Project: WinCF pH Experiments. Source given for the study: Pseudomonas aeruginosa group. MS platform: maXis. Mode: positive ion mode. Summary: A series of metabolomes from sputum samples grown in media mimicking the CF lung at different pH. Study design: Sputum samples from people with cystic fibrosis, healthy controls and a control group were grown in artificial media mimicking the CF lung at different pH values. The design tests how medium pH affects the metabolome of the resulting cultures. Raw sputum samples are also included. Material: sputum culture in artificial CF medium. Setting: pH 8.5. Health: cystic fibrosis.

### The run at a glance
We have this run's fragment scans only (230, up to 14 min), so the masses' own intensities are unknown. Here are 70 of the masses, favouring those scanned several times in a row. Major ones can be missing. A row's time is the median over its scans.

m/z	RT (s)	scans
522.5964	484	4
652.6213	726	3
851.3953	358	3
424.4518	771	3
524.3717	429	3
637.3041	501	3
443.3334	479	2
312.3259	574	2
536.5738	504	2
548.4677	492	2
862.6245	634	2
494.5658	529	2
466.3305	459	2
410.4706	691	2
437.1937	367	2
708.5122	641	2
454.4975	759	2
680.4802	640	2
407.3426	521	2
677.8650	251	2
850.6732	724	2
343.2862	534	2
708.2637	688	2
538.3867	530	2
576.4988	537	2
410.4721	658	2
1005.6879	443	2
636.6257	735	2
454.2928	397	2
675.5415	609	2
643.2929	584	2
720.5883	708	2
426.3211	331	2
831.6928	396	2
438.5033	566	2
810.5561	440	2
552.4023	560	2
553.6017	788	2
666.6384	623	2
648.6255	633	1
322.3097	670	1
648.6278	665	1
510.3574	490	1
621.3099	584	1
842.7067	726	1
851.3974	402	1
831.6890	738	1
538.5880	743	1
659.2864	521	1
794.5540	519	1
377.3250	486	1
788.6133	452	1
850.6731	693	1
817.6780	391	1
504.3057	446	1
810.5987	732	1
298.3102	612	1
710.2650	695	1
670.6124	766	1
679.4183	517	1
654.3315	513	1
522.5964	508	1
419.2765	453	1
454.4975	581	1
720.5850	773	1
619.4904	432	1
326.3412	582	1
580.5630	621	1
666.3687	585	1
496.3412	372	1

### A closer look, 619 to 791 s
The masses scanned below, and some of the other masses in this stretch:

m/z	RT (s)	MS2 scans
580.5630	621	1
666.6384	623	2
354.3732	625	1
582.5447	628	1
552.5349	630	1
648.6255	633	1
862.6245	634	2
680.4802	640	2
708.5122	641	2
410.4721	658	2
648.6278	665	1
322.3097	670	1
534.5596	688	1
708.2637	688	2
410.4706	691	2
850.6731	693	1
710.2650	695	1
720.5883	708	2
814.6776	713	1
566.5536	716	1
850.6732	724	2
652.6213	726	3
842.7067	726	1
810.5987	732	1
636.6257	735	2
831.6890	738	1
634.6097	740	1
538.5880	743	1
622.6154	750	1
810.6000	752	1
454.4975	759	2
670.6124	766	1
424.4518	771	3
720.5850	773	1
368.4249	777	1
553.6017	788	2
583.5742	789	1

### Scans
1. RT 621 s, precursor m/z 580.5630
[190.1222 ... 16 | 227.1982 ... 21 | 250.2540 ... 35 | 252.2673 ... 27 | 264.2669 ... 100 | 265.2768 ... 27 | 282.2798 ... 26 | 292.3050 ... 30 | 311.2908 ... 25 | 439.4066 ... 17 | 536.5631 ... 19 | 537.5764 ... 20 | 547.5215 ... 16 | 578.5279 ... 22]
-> Lipid: Cer 37:1;O2 (C37H73NO3, [M+H]+).
Annotated peaks: 250.2540 = C17H32N+; 252.2673 = C17H34N+; 264.2669 = C18H34N+; 282.2798 = C18H36NO+

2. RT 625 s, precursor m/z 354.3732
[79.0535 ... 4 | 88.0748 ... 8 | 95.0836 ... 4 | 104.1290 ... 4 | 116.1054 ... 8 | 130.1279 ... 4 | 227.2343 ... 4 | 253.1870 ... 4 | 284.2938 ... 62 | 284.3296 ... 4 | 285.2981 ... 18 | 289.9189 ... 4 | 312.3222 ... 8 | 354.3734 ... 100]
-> Likely formula C23H47NO ([M+H]+, ion C23H48NO+).
Possible structures for C23H47NO [M+H]+ (probability): 0.07 N-(3-methylbutyl)octadecanamide, CCCCCCCCCCCCCCCCCC(=O)NCCC(C)C; 0.06 amylamine-C18:0, CCCCCCCCCCCCCCCCCC(=O)NCCCCC; 0.87 not listed
Annotated peaks: 79.0535 = C6H7+; 88.0748 = C4H10NO+; 284.2938 = C18H38NO+; 284.3296 = C19H42N+; 354.3734 = precursor

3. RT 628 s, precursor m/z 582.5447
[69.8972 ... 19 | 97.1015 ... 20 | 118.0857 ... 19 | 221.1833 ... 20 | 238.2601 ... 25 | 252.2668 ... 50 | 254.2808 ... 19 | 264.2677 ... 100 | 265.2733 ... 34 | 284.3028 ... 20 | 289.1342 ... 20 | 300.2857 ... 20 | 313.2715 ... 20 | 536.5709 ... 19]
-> Tentative composition C36H72NO4+. Some main peaks are unassigned, so the spectrum may be mixed.

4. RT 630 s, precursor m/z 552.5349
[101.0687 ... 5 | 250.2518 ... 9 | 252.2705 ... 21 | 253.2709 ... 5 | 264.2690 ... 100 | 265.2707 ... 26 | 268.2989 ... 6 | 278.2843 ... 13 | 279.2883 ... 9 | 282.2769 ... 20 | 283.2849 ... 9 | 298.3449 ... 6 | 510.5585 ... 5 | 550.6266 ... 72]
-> The fragments point to ceramide: Cer 18:1;O2/17:0, C35H69NO3, [M+H]+.
Annotated peaks: 250.2518 = C17H32N+; 264.2690 = C18H34N+; 268.2989 = C18H38N+; 278.2843 = C19H36N+; 282.2769 = C18H36NO+; 298.3449 = C20H44N+

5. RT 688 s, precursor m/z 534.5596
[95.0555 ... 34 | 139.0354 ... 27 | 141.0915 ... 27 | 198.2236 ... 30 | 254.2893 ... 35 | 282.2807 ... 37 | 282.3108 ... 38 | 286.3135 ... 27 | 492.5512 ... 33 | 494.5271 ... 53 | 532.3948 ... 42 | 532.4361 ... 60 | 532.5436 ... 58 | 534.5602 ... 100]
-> Tentative composition C36H72NO+. A better scan would help confirm this. Some main peaks are unassigned, so the spectrum may be mixed.

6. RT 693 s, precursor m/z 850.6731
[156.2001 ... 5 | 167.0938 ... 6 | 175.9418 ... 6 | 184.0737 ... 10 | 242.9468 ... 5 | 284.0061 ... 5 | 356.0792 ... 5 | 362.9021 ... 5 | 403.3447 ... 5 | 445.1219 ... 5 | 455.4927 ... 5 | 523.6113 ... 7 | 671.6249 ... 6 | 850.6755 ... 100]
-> Level 3: PC O-42:5 | C50H92NO7P | [M+H]+.
Annotated peaks: 167.0938 = C9H13NO2+•; 403.3447 = C26H45NO2+•; 850.6755 = precursor

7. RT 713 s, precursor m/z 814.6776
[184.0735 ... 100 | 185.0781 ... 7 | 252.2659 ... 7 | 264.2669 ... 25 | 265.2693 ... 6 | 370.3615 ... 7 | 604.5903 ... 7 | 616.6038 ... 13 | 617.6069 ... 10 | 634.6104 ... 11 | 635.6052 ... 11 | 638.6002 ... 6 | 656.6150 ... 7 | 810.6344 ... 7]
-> Neutral losses: C6H12O6 to 634.6104. No confident formula. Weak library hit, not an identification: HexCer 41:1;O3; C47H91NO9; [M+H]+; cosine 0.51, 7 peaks.

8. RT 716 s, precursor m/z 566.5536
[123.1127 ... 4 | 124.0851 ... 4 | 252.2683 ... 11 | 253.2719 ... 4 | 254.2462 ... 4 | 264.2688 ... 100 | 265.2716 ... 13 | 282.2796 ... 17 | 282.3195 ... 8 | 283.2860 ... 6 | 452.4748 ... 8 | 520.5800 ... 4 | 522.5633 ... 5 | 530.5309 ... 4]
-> The fragments point to ceramide: Cer 18:1;O2/18:0, C36H71NO3, [M+H]+. Double-bond positions are not determined.
Annotated peaks: 252.2683 = C17H34N+; 254.2462 = C16H32NO+; 264.2688 = C18H34N+; 282.2796 = C18H36NO+; 522.5633 = C35H72NO+; 530.5309 = C36H68NO+

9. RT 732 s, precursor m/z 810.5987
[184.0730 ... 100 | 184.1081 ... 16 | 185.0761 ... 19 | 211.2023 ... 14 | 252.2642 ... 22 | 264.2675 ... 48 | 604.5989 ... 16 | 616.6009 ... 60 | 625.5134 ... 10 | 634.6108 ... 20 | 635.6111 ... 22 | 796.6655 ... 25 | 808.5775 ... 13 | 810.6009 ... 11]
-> Fragments are those of a phosphatidylcholine. Mass fits PC 38:4, C46H84NO8P, as [M+H]+.
Annotated peaks: 264.2675 = C18H34N+; 604.5989 = C40H78NO2+; 616.6009 = C41H78NO2+; 625.5134 = C34H74O7P+; 634.6108 = C41H80NO3+; 635.6111 = C45H79O+; 810.6009 = precursor

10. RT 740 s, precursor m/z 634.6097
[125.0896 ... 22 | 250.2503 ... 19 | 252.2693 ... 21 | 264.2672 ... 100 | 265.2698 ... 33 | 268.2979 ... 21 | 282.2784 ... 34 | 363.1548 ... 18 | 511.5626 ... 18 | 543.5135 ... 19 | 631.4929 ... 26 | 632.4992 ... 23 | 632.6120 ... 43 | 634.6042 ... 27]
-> Level 3: Cer 18:1;O2/23:1 | C41H79NO3 | [M+H]+.
Annotated peaks: 252.2693 = C17H34N+; 264.2672 = C18H34N+; 268.2979 = C18H38N+; 282.2784 = C18H36NO+

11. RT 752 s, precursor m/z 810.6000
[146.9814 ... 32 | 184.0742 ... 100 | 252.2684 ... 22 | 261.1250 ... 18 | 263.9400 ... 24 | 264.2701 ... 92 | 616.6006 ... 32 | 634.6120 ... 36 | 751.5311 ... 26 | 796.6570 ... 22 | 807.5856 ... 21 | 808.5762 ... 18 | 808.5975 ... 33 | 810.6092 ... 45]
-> Probably PC 38:4, C46H84NO8P, as [M+H]+.

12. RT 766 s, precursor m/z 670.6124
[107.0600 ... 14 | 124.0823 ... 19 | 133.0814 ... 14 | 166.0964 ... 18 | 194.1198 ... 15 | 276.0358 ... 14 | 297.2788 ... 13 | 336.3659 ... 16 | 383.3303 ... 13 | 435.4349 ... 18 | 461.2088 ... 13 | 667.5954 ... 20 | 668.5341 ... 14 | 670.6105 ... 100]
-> The ion is C42H81NNaO3+. Another ion of the same compound would help confirm this.

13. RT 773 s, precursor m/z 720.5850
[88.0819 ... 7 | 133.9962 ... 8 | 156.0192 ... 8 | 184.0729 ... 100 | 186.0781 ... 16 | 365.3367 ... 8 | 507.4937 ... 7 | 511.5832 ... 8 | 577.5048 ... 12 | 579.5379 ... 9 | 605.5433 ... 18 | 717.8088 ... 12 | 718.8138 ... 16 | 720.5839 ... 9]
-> Tentative composition C40H83NO7P+. A better scan would help confirm this.
Annotated peaks: 507.4937 = C37H63+; 579.5379 = C37H71O4+; 720.5839 = precursor

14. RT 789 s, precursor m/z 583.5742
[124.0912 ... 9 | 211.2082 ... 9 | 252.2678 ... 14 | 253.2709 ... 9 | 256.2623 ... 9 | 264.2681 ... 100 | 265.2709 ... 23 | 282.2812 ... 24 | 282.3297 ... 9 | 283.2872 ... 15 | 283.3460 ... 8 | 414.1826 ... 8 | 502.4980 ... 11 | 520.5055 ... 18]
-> Tentative composition C36H75N2O3+. A better scan would help confirm this.
Annotated peaks: 252.2678 = C17H34N+; 256.2623 = C16H34NO+; 264.2681 = C18H34N+; 502.4980 = C34H64NO+; 520.5055 = C34H66NO2+

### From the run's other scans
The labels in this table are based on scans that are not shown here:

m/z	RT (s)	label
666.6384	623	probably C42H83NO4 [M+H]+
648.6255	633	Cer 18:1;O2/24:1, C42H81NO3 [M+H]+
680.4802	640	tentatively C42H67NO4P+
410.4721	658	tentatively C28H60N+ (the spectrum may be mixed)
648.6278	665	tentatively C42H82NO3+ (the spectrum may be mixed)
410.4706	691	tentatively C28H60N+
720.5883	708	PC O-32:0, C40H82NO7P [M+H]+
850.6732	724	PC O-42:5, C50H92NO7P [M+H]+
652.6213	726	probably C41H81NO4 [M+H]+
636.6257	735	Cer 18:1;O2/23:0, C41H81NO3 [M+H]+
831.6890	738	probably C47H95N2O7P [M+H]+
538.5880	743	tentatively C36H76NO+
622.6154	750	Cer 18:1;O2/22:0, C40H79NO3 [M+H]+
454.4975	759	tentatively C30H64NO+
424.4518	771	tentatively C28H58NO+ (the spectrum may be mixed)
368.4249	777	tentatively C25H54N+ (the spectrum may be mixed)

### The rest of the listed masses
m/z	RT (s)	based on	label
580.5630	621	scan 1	Cer 37:1;O2, C37H73NO3 [M+H]+
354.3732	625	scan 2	probably C23H47NO [M+H]+
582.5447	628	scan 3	tentatively C36H72NO4+ (the spectrum may be mixed)
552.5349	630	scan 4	Cer 18:1;O2/17:0, C35H69NO3 [M+H]+
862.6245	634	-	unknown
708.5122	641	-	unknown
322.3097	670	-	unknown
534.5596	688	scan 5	tentatively C36H72NO+ (the spectrum may be mixed)
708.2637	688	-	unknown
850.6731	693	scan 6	PC O-42:5, C50H92NO7P [M+H]+
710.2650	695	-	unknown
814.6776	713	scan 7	unknown
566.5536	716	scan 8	Cer 18:1;O2/18:0, C36H71NO3 [M+H]+
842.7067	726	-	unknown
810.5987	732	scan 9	PC 38:4, C46H84NO8P [M+H]+
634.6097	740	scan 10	Cer 18:1;O2/23:1, C41H79NO3 [M+H]+
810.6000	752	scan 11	likely PC 38:4, C46H84NO8P [M+H]+
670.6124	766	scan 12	probably C42H81NNaO3+
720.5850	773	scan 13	tentatively C40H83NO7P+
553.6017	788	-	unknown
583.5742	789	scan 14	tentatively C36H75N2O3+